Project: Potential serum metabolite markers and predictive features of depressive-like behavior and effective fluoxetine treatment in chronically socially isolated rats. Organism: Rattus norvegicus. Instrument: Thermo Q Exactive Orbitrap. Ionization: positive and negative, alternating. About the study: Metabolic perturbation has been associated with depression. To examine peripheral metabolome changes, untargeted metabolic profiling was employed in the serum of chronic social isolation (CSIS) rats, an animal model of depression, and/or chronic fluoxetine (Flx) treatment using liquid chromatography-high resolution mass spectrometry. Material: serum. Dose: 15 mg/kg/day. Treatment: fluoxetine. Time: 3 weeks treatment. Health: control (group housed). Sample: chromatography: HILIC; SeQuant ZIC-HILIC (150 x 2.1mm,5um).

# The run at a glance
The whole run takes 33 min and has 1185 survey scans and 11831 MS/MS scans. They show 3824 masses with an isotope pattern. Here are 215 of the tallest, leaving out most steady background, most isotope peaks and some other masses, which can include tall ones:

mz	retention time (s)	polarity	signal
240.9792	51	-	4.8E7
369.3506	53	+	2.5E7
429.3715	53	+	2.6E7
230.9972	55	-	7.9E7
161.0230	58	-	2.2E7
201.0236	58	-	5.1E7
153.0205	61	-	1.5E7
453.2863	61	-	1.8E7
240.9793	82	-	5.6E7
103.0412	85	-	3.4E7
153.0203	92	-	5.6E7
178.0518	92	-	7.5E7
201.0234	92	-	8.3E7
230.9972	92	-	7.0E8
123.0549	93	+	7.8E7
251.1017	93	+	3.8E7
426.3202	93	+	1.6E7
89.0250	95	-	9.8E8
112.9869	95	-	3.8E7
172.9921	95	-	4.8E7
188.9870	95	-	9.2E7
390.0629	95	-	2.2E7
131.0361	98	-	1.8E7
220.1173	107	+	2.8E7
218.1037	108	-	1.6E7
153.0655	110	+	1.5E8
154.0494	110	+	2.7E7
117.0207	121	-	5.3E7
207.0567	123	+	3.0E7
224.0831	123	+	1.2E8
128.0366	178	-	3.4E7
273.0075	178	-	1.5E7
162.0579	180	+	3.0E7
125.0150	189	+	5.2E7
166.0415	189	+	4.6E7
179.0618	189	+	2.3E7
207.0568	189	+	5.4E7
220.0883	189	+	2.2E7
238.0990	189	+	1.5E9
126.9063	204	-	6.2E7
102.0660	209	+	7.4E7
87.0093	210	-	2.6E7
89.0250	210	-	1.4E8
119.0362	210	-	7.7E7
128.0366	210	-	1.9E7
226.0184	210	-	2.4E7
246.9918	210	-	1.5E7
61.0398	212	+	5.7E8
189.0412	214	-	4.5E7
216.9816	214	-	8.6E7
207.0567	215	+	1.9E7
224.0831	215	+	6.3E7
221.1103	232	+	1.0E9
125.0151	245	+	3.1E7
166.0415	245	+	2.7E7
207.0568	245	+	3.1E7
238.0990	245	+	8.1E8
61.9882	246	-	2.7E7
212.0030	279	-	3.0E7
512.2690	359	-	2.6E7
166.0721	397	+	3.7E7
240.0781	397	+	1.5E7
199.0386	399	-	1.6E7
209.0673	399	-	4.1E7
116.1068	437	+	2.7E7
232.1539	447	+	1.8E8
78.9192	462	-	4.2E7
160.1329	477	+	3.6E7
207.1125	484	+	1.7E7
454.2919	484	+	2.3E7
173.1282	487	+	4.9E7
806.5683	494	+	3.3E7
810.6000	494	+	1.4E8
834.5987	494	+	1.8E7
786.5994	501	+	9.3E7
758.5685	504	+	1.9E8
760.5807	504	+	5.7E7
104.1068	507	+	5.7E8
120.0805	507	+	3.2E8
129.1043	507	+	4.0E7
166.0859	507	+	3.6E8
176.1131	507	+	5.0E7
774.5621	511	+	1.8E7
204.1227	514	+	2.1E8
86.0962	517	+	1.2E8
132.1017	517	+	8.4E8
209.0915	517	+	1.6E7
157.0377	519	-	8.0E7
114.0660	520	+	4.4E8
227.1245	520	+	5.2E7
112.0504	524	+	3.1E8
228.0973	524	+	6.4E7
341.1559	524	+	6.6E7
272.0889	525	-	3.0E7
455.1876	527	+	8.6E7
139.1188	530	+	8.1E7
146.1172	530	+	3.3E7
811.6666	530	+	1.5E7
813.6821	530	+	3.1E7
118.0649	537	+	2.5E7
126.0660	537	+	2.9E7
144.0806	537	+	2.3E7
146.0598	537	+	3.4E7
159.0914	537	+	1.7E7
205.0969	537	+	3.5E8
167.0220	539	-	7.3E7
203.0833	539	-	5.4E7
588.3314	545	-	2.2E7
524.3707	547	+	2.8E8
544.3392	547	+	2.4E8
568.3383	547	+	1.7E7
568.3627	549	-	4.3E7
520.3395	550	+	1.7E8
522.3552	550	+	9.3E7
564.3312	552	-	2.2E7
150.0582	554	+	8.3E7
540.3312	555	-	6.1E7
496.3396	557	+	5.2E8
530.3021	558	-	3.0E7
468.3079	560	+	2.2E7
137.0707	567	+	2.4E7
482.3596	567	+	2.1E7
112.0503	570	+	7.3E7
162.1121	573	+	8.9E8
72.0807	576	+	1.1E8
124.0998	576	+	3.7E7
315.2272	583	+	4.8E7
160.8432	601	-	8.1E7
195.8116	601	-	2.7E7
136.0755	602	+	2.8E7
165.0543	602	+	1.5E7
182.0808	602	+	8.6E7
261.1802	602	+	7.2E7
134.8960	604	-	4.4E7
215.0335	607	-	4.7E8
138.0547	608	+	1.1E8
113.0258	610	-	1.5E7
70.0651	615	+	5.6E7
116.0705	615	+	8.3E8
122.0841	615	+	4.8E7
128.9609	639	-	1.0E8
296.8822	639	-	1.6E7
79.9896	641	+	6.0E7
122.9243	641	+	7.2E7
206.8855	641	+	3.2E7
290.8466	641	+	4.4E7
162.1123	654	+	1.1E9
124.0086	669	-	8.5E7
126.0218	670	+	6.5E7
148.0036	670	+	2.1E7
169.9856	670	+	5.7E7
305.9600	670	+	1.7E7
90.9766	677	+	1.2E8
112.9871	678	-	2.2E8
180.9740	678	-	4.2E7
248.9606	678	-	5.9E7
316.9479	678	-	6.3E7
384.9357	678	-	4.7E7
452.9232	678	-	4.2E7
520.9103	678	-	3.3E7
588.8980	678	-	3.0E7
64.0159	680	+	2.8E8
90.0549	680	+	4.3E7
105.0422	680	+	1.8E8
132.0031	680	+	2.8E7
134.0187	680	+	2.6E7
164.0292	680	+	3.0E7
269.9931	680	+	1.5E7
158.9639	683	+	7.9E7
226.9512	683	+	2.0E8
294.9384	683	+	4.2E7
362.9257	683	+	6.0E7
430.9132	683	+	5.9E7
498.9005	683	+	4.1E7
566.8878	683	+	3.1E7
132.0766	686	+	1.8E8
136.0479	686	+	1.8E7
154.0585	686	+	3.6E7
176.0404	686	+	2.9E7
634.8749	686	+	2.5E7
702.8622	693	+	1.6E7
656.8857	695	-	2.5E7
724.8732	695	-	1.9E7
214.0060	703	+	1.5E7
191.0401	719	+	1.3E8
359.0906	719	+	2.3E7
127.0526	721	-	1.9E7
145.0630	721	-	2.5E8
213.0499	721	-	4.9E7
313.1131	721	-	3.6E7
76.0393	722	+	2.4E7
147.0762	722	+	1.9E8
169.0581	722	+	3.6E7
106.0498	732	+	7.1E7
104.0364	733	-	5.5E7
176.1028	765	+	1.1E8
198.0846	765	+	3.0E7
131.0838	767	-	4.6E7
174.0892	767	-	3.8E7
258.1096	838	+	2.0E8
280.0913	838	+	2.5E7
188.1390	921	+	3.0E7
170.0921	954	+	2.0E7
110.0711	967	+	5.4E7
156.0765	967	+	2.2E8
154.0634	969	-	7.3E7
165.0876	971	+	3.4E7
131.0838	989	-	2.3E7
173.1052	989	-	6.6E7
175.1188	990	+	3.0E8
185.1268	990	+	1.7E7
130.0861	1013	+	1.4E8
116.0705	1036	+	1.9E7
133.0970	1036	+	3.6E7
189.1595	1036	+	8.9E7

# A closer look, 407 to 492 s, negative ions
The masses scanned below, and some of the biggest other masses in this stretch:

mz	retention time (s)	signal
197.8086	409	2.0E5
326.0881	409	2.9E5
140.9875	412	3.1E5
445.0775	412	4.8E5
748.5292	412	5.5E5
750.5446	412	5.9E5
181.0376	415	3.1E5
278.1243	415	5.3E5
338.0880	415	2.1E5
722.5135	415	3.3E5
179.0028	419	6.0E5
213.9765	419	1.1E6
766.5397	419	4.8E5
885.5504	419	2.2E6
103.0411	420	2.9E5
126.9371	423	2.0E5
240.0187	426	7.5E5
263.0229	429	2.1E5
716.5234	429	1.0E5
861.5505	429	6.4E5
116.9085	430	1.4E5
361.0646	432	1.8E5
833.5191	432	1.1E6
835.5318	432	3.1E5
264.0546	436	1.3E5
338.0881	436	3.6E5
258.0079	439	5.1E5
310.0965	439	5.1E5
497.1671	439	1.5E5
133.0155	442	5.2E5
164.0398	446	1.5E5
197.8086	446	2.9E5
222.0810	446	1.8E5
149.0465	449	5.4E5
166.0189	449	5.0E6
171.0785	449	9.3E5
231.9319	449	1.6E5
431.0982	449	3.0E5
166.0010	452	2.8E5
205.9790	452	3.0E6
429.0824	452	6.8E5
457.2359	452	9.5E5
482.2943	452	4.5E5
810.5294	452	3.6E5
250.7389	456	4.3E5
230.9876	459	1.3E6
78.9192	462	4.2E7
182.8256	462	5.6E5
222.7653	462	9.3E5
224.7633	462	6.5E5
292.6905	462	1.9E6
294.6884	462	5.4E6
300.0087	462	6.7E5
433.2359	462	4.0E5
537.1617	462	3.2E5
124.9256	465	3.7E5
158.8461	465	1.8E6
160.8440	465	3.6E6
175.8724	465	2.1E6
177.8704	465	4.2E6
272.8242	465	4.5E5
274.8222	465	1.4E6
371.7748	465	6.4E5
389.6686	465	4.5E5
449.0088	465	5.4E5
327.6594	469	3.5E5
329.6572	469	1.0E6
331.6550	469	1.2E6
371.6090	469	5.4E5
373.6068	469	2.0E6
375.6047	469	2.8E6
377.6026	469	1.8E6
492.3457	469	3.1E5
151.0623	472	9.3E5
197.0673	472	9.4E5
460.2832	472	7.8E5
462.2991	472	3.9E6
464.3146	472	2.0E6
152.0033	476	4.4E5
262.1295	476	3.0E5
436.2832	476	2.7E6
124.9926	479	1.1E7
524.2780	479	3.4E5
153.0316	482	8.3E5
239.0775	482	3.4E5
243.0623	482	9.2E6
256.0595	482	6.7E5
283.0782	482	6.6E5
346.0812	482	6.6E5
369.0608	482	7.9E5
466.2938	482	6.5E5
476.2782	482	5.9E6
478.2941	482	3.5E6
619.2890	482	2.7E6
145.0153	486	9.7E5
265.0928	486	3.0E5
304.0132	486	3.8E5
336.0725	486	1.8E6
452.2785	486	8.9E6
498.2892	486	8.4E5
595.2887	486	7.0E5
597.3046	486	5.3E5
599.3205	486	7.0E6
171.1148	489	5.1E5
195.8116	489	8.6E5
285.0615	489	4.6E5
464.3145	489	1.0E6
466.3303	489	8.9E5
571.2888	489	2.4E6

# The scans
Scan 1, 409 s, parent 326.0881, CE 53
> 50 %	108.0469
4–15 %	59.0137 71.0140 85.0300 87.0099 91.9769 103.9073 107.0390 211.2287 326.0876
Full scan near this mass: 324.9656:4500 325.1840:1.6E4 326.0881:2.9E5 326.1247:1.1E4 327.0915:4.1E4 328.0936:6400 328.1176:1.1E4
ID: No confident formula. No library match.

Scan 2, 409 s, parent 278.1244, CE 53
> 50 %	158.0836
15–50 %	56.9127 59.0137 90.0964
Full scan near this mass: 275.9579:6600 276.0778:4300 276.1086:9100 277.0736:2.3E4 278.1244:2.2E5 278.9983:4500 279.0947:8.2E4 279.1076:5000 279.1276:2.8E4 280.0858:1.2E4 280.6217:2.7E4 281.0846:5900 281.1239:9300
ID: C11H20NO7-; most likely C11H21NO7 as [M-H]-. No structure assigned.
Ranked candidates for C11H21NO7 [M-H]-:
  CC(C)C(NCC(=O)C(O)C(O)C(O)CO)C(=O)O (0.47)
  O=CCOCCCNC1C(O)OC(CO)C(O)C1O (0.11)
  something else (0.42)
Annotated peaks:
  59.0137: C2H3O2-
  158.0836: C7H12NO3-

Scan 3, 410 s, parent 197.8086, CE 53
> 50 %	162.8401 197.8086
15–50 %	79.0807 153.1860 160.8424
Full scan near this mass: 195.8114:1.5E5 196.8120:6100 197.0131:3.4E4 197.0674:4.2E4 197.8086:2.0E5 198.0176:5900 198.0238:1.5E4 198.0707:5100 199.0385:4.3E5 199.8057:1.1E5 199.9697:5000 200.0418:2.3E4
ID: Reads as inorganic or metal-containing ion.

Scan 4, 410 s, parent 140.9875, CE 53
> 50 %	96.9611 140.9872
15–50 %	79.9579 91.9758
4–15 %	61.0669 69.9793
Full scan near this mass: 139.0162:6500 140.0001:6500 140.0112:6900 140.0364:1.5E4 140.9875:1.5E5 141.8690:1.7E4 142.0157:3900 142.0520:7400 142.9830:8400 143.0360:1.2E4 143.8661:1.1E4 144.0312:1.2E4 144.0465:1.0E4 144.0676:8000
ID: Reads as inorganic or metal-containing ion.

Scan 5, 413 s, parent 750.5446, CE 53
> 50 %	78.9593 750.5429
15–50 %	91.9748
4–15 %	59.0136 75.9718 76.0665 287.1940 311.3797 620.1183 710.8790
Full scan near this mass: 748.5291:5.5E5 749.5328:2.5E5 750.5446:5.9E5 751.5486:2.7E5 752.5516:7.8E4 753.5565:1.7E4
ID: Formula candidates: C43H77NO7P-, score 0.73. If right, neutral C43H78NO7P, [M-H]-. Under C43H77NO7P-: assigned product ions: 78.9593 O3P-, 59.0136 C2H3O2-. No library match.

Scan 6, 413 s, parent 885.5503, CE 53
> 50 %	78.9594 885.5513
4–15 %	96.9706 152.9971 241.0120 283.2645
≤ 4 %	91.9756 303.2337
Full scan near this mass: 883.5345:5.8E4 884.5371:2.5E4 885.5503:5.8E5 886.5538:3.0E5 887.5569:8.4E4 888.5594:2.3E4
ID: Probably PI 38:4, C47H83O13P, as [M-H]-.
Annotated peaks:
  78.9594: O3P-
  96.9706: H2O4P-
  152.9971: C3H6O5P-
  241.0120: C6H10O8P-
  283.2645: C18H35O2-
  885.5513: C47H82O13P- precursor

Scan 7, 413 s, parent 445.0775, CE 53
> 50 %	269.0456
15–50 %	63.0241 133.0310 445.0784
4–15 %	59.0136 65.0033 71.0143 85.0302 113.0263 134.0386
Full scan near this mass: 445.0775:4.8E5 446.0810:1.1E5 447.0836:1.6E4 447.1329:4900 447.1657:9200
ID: C21H17O11-; most likely C21H18O11 as [M-H]-. No structure assigned.
Ranked candidates for C21H18O11 [M-H]-:
  O=C(O)C1OC(Oc2cc(O)c3c(=O)c(-c4ccc(O)cc4)coc3c2)C(O)C(O)C1O (0.07)
  apigenin-7-O-glucuronide, O=C(O)C1OC(Oc2cc(O)c3c(=O)cc(-c4ccc(O)cc4)oc3c2)C(O)C(O)C1O (0.04)
  something else (0.89)
Annotated peaks:
  59.0136: C2H3O2-
  63.0241: C5H3-
  65.0033: C4HO-
  71.0143: C3H3O2-
  85.0302: C4H5O2-
  134.0386: C8H6O2-•
  269.0456: C15H9O5-
  445.0784: C21H17O11- precursor

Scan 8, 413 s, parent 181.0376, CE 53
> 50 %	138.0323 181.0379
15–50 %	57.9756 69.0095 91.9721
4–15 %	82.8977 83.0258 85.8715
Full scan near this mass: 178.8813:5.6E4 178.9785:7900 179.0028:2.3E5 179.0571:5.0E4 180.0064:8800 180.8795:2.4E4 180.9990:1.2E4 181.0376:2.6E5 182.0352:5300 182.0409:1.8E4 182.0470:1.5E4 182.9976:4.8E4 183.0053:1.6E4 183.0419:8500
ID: Mass differences fit HNCO to 138.0323. No confident formula. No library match.

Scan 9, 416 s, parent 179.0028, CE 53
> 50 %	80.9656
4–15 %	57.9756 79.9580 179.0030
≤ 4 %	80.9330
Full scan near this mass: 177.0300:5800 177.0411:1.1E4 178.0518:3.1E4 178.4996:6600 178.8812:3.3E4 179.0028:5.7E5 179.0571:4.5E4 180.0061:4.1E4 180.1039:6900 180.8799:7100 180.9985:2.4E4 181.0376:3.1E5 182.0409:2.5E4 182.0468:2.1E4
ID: Reads as inorganic or metal-containing ion.

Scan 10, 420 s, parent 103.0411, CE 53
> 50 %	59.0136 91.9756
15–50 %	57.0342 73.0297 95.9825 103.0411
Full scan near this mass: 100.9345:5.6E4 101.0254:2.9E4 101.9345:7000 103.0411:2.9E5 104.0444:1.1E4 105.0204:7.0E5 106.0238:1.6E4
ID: No confident formula. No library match.

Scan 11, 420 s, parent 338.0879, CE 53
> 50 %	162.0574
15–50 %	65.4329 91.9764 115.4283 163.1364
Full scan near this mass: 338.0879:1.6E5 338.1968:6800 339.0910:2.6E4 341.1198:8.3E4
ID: C15H16NO8-; most likely C15H17NO8 as [M-H]-. No structure assigned. This scan alone may not settle the call.
Annotated peaks:
  162.0574: C9H8NO2-

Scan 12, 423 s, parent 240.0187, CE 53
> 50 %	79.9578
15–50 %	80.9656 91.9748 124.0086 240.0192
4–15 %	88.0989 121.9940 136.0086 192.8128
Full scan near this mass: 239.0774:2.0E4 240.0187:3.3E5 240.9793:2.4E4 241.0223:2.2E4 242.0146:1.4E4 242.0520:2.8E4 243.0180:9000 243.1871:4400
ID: Ion formula probably C6H10NO7S-.
Ranked candidates for C6H11NO7S [M-H]-:
  COC(=O)C(O)C(=O)NCCS(=O)(=O)O (in silico) (0.14)
  something else (0.86)
Annotated peaks:
  80.9656: HO3S-
  124.0086: C2H6NO3S-
  136.0086: C3H6NO3S-
  240.0192: C6H10NO7S- precursor

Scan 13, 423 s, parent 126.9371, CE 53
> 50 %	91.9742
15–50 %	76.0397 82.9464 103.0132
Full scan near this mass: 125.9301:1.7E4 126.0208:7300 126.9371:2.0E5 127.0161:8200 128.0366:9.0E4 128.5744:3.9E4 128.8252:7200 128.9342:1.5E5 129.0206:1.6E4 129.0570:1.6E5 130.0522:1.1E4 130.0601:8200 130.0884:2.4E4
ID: Reads as inorganic or metal-containing ion.

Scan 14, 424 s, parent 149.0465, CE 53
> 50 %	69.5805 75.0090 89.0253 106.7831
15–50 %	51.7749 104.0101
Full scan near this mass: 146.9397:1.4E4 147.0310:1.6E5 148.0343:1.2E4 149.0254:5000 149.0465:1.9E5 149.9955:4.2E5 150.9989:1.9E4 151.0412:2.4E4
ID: Ion formula probably C6H5N4O-. Much of the strong signal is not assigned to this ion.

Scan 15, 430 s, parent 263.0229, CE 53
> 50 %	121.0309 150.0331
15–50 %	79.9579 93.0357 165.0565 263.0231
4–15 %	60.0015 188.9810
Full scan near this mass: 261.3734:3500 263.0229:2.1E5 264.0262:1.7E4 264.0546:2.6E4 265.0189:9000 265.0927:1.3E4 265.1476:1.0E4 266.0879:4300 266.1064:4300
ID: C9H11O7S-; most likely C9H12O7S as [M-H]-. No structure assigned.
Ranked candidates for C9H12O7S [M-H]-:
  COc1cc(C(O)COS(=O)(=O)O)ccc1O (in silico) (0.16)
  3-methoxy-4-hydroxyphenylglycol sulfate, COc1cc(C(CO)OS(=O)(=O)O)ccc1O (0.12)
  COc1cc(C(O)CO)ccc1OS(=O)(=O)O (0.11)
  something else (0.61)
Annotated peaks:
  93.0357: C6H5O-
  150.0331: C8H6O3-•
  165.0565: C9H9O3- (H2O4S lost)
  263.0231: C9H11O7S- precursor

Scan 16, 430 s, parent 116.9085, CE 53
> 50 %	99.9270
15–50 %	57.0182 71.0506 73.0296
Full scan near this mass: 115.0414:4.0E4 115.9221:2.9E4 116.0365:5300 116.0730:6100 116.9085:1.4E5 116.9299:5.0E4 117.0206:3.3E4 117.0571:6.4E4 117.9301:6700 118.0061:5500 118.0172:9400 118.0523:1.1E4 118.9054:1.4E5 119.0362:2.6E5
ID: Reads as inorganic or metal-containing ion. This scan alone may not settle the call. The spectrum may be mixed.

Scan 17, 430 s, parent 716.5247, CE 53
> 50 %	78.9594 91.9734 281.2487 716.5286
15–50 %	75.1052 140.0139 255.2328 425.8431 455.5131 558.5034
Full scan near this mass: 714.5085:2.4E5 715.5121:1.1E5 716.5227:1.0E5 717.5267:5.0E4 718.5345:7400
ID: Ion formula probably C39H75NO8P-. Likely class: Glycerophospholipids.
Annotated peaks:
  78.9594: O3P-
  255.2328: C16H31O2-
  281.2487: C18H33O2-
  558.5034: C33H69NO3P-
  716.5286: C39H75NO8P- precursor

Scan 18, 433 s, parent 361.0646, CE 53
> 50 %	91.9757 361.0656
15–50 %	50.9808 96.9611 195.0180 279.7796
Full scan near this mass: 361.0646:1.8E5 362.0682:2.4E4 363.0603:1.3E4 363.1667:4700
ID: Reads as inorganic or metal-containing ion.

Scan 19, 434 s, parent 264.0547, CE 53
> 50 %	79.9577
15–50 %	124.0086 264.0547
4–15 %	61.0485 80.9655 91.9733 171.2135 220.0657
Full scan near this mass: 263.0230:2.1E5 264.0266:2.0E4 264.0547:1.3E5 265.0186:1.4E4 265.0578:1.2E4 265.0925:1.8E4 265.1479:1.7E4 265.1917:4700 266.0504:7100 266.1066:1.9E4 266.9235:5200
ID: C9H14NO6S-; most likely C9H15NO6S as [M-H]-. No structure assigned.
Annotated peaks:
  80.9655: HO3S-
  124.0086: C2H6NO3S-
  220.0657: C8H14NO4S- (CO2 lost)
  264.0547: C9H14NO6S- precursor

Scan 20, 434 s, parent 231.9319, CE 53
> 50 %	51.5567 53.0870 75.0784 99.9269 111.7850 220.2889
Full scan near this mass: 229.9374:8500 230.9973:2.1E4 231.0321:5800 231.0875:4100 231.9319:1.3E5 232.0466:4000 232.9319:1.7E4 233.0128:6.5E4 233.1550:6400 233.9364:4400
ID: Reads as inorganic or metal-containing ion. This scan alone may not settle the call.

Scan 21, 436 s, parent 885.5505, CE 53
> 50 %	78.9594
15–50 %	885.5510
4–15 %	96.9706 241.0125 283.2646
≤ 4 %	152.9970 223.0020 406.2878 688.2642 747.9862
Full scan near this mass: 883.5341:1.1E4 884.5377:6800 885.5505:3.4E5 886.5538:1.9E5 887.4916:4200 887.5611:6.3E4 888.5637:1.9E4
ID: Probably PI 38:4, C47H83O13P, as [M-H]-.
Annotated peaks:
  78.9594: O3P-
  96.9706: H2O4P-
  241.0125: C6H10O8P-
  283.2646: C18H35O2-
  885.5510: C47H82O13P- precursor

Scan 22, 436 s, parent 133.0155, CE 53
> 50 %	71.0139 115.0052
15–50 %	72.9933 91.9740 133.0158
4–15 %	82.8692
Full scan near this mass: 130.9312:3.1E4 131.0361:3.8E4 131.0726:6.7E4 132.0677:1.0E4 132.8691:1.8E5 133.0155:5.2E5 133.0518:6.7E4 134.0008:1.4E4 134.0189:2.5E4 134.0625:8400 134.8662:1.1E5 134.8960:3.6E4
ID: Mass differences fit H2O to 115.0052. No confident formula. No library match.

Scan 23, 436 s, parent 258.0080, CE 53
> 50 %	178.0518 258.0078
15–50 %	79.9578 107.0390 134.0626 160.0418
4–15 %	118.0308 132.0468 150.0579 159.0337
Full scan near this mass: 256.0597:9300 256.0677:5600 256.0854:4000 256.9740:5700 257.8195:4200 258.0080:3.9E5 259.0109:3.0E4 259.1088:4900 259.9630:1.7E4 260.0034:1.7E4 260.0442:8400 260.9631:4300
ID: Mass differences fit SO3 to 178.0518. Formula candidates: C9H8NO6S-, score 0.42. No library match.

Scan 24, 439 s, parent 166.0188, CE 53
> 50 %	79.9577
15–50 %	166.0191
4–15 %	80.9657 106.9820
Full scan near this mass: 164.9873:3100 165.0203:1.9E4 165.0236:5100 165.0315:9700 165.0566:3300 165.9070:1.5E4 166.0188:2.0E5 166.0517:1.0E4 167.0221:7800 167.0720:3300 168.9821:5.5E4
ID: Reads as inorganic or metal-containing ion. This scan alone may not settle the call.

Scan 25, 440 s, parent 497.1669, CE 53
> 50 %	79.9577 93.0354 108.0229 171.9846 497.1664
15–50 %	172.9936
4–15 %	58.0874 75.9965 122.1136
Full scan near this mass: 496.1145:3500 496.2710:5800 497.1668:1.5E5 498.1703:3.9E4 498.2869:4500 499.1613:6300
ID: C24H33O7S2-; most likely C24H34O7S2 as [M-H]-. No structure assigned. Likely class: Benzene and substituted derivatives.
Ranked candidates for C24H34O7S2 [M-H]-:
  4-dodecyl-2-(4-sulfophenoxy)benzenesulfonic acid, CCCCCCCCCCCCc1ccc(S(=O)(=O)O)c(Oc2ccc(S(=O)(=O)O)cc2)c1 (0.22)
  2-dodecyl-4-(4-sulfophenoxy)benzenesulfonic acid, CCCCCCCCCCCCc1cc(Oc2ccc(S(=O)(=O)O)cc2)ccc1S(=O)(=O)O (0.07)
  2-dodecyl-6-(4-sulfophenoxy)benzenesulfonic acid, CCCCCCCCCCCCc1cccc(Oc2ccc(S(=O)(=O)O)cc2)c1S(=O)(=O)O (0.07)
  2-dodecyl-3-(2-sulfophenoxy)benzenesulfonic acid, CCCCCCCCCCCCc1c(Oc2ccccc2S(=O)(=O)O)cccc1S(=O)(=O)O (0.05)
  5-dodecyl-2-(4-sulfophenoxy)benzenesulfonic acid, CCCCCCCCCCCCc1ccc(Oc2ccc(S(=O)(=O)O)cc2)c(S(=O)(=O)O)c1 (0.04)
  something else (0.55)
Annotated peaks:
  93.0354: C6H5O-
  108.0229: C6H4O2-•
  171.9846: C6H4O4S-•
  497.1664: C24H33O7S2- precursor

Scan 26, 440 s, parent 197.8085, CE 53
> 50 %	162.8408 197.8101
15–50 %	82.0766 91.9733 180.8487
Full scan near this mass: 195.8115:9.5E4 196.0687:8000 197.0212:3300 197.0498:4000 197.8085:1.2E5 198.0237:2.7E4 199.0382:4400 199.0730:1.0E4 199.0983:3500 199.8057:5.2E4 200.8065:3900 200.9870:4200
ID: Reads as inorganic or metal-containing ion.

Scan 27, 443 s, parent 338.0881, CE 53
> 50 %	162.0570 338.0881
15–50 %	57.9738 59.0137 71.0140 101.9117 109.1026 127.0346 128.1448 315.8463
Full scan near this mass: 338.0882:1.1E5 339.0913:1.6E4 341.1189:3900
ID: Ion formula probably C15H16NO8-. This scan alone may not settle the call.

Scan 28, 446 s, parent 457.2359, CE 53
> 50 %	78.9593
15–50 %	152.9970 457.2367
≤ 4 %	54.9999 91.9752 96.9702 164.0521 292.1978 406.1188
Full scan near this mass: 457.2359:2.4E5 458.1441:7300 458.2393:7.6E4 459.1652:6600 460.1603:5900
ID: A weak lead: LPA 20:4, C23H39O7P, [M-H]-. This scan alone may not settle the call.
Annotated peaks:
  78.9593: O3P-
  152.9970: C3H6O5P-
  457.2367: C23H38O7P- precursor

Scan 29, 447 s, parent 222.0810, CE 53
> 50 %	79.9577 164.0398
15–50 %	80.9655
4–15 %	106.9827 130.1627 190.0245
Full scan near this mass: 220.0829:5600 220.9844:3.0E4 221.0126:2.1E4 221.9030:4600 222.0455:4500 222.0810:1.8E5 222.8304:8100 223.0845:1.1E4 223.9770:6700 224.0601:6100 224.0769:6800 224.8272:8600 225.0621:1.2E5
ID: Reads as calcium adduct ion (CaC10H16NO2-).

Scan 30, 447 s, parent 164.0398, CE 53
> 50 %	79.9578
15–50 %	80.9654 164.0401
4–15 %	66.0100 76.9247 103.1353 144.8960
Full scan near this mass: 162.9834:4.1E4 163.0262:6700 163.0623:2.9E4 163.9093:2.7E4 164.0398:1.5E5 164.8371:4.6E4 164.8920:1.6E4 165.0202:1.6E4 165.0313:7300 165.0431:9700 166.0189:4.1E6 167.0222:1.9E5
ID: Ion formula probably C5H10NO3S-.
Annotated peaks:
  80.9654: HO3S- (C5H9N lost)
  164.0401: C5H10NO3S- precursor

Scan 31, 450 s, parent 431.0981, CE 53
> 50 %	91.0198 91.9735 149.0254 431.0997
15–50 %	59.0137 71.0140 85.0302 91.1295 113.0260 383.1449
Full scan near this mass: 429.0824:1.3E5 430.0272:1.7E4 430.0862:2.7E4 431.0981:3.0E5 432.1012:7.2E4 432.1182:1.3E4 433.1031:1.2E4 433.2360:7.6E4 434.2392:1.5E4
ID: Ion formula probably C21H19O10-.
Ranked candidates for C21H20O10 [M-H]-:
  O=C(O)C1OC(Oc2cc3c(c(O)c2O)CC=C(c2ccccc2)O3)C(O)C(O)C1O (0.08)
  O=C(C=Cc1ccccc1)c1c(O)cc(OC2OC(C(=O)O)C(O)C(O)C2O)cc1O (0.08)
  something else (0.84)
Annotated peaks:
  59.0137: C2H3O2-
  71.0140: C3H3O2-
  85.0302: C4H5O2-
  149.0254: C8H5O3-
  431.0997: C21H19O10- precursor

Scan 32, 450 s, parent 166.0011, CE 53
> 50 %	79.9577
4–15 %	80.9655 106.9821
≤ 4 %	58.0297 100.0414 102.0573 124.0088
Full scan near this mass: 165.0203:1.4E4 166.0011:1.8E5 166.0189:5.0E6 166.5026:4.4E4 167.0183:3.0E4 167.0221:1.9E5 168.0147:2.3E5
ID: Reads as inorganic or metal-containing ion. The spectrum may be mixed.

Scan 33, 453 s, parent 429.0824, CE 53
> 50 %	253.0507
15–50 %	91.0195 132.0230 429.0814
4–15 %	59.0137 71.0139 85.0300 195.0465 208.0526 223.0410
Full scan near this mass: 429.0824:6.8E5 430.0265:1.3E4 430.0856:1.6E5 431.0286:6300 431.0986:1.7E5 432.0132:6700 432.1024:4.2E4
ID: [M-H]- of C21H18O10; a weak lead is daidzein-7-o-glucuronide, O=C(O)C1OC(Oc2ccc3c(=O)c(-c4ccc(O)cc4)coc3c2)C(O)C(O)C1O or something close to it. Likely class: Isoflavonoids.
Ranked candidates for C21H18O10 [M-H]-:
  daidzein-7-o-glucuronide, O=C(O)C1OC(Oc2ccc3c(=O)c(-c4ccc(O)cc4)coc3c2)C(O)C(O)C1O (0.33)
  Daidzein 4'-O-glucuronide, O=C(O)C1OC(Oc2ccc(-c3coc4cc(O)ccc4c3=O)cc2)C(O)C(O)C1O (0.13)
  something else (0.54)
Annotated peaks:
  59.0137: C2H3O2-
  71.0139: C3H3O2-
  85.0300: C4H5O2-
  195.0465: C13H7O2-
  253.0507: C15H9O4-
  429.0814: C21H17O10- precursor

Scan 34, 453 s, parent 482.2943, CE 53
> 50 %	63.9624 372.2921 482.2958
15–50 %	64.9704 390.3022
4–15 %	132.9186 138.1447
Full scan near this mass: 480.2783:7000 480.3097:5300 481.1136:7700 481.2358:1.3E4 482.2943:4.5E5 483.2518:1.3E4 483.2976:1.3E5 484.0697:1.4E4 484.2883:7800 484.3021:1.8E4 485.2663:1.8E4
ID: Ion formula probably C26H44NO5S-.
Annotated peaks:
  64.9704: HO2S-
  372.2921: C24H38NO2-
  390.3022: C24H40NO3- (C2H4O2S lost)
  482.2958: C26H44NO5S- precursor

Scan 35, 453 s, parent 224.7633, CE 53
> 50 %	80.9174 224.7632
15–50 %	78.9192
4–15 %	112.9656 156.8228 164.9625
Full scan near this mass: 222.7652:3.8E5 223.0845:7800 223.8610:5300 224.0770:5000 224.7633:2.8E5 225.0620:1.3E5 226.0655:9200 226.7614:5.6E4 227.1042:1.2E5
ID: Reads as inorganic or metal-containing ion.

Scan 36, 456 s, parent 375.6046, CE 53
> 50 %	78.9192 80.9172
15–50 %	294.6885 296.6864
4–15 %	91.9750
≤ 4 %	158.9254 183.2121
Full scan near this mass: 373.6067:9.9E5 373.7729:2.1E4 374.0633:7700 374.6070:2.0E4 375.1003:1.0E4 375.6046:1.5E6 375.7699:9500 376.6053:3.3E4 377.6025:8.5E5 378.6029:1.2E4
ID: Reads as inorganic or metal-containing ion.

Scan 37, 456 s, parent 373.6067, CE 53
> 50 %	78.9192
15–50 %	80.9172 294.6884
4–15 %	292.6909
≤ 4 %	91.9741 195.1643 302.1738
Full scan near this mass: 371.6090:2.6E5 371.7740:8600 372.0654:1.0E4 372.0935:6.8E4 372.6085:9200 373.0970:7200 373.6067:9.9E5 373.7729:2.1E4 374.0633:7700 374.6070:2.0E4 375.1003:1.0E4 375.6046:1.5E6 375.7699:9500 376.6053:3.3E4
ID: Reads as inorganic or metal-containing ion.

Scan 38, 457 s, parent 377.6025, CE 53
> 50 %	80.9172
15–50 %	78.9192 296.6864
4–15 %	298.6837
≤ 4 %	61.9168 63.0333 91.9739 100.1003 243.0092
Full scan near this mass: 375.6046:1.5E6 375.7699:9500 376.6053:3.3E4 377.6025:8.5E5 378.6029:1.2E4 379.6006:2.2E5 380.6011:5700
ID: Reads as inorganic or metal-containing ion.

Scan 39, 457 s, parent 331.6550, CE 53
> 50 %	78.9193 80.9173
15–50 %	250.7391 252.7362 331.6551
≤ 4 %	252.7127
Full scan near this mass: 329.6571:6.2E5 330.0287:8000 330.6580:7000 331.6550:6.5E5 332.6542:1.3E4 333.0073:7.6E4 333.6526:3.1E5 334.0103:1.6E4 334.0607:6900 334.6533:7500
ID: Reads as inorganic or metal-containing ion.

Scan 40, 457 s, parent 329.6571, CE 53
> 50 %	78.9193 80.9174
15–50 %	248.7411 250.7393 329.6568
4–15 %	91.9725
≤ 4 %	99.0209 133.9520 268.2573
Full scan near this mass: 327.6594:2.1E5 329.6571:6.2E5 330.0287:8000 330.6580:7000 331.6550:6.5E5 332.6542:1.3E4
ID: Reads as inorganic or metal-containing ion.

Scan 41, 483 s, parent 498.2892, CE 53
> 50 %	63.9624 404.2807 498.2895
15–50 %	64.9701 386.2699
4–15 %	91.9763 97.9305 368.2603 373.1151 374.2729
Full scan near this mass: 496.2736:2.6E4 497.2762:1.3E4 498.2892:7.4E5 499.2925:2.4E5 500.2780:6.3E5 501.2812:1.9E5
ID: Ion formula probably C26H44NO6S-.
Annotated peaks:
  64.9701: HO2S-
  368.2603: C24H34NO2-
  386.2699: C24H36NO3-
  404.2807: C24H38NO4- (C2H6O2S lost)
  498.2895: C26H44NO6S- precursor

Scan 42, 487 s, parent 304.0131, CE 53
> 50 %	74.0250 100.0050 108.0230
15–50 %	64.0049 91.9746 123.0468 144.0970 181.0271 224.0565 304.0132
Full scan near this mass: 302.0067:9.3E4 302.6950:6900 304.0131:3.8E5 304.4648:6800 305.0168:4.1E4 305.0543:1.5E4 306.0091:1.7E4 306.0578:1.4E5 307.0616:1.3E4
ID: C10H10NO8S-; most likely C10H11NO8S as [M-H]-. No structure assigned. Likely class: Carboxylic acids and derivatives.
Ranked candidates for C10H11NO8S [M-H]-:
  COc1cc(C(=O)NCC(=O)O)ccc1OS(=O)(=O)O (in silico) (0.20)
  something else (0.80)
Annotated peaks:
  74.0250: C2H4NO2-
  100.0050: C3H2NO3-
  108.0230: C6H4O2-•
  224.0565: C10H10NO5- (SO3 lost)
  304.0132: C10H10NO8S- precursor

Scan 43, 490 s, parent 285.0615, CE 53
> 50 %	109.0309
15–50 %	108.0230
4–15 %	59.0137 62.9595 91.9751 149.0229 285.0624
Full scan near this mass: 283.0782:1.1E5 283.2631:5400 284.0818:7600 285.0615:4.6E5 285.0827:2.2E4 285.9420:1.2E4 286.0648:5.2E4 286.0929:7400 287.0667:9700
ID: Formula only (level 4): C10H14ClF3N2O2, [M-H]-.
Annotated peaks:
  59.0137: C2H3O2-
  108.0230: C3H7ClNO-
  149.0229: C6H4F3O-
  285.0624: C10H13ClF3N2O2- precursor

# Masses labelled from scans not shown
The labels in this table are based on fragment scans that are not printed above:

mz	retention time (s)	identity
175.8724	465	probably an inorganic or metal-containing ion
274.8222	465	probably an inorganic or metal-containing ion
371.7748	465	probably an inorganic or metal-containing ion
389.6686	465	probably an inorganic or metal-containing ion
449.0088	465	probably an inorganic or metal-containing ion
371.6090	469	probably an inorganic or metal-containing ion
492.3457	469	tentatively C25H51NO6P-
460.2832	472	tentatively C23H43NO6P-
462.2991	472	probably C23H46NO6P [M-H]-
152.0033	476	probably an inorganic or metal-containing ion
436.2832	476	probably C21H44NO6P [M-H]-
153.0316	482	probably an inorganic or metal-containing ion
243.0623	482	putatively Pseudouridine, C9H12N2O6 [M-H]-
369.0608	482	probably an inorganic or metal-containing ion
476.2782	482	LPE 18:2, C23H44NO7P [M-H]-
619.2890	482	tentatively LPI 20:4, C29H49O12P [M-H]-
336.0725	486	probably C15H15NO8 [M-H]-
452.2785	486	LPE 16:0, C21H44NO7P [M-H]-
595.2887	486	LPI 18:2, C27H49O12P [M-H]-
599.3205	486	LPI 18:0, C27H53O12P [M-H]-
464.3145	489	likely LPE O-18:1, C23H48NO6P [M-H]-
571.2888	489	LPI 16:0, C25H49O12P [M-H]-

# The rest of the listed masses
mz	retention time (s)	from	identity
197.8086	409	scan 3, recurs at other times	probably an inorganic or metal-containing ion (perhaps background, or a peak's tail)
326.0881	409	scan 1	unlabelled
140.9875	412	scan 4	probably an inorganic or metal-containing ion
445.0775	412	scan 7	probably C21H18O11 [M-H]-
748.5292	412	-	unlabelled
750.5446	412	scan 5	unlabelled
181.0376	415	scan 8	unlabelled
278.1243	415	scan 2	probably C11H21NO7 [M-H]-
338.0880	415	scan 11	probably C15H17NO8 [M-H]-
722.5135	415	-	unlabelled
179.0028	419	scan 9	probably an inorganic or metal-containing ion
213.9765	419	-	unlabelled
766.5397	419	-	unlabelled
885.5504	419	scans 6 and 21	likely PI 38:4, C47H83O13P [M-H]-
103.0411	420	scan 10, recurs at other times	unlabelled (perhaps background, or a peak's tail)
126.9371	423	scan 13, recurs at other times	probably an inorganic or metal-containing ion (perhaps background, or a peak's tail)
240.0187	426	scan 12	tentatively C6H10NO7S-
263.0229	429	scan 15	probably C9H12O7S [M-H]-
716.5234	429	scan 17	tentatively C39H75NO8P-
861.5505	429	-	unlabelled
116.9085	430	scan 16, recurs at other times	probably an inorganic or metal-containing ion (perhaps background, or a peak's tail)
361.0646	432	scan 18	probably an inorganic or metal-containing ion
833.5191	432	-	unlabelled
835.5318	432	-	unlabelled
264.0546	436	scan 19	probably C9H15NO6S [M-H]-
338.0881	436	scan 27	tentatively C15H16NO8-
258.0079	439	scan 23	unlabelled
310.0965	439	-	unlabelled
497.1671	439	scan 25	probably C24H34O7S2 [M-H]-
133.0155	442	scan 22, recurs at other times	unlabelled (perhaps background, or a peak's tail)
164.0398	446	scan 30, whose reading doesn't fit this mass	unlabelled
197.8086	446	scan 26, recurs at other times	probably an inorganic or metal-containing ion (perhaps background, or a peak's tail)
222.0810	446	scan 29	probably a calcium adduct ion
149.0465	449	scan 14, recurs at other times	tentatively C6H5N4O- (the spectrum may be mixed) (perhaps background, or a peak's tail)
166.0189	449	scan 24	probably an inorganic or metal-containing ion
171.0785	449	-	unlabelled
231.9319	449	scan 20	probably an inorganic or metal-containing ion
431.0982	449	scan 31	tentatively C21H19O10-
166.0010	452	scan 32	probably an inorganic or metal-containing ion
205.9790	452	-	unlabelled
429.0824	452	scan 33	tentatively daidzein-7-o-glucuronide or an isomer, C21H18O10 [M-H]-
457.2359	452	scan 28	tentatively LPA 20:4, C23H39O7P [M-H]-
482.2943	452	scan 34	tentatively C26H44NO5S-
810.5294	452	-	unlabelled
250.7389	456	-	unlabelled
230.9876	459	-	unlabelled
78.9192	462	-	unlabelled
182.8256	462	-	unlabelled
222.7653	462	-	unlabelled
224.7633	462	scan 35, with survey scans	probably an isotope peak of 222.7653
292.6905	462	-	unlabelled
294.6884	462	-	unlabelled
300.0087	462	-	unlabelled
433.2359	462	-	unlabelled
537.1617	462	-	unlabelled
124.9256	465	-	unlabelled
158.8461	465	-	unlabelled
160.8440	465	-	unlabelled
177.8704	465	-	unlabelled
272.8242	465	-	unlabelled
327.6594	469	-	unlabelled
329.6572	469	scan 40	probably an inorganic or metal-containing ion
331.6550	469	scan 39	probably an inorganic or metal-containing ion
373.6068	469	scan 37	probably an inorganic or metal-containing ion
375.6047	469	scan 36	probably an inorganic or metal-containing ion
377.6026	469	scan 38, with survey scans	probably an isotope peak of 375.6047
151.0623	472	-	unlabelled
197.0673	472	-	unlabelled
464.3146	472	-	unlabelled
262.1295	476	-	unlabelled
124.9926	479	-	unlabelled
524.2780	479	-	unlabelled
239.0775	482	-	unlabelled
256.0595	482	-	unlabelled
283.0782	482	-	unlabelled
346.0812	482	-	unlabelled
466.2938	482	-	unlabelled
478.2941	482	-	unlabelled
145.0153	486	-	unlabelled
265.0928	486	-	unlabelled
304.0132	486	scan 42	probably C10H11NO8S [M-H]-
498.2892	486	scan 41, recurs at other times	tentatively C26H44NO6S- (perhaps background, or a peak's tail)
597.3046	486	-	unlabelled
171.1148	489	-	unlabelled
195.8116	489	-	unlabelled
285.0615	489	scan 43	probably C10H14ClF3N2O2 [M-H]-
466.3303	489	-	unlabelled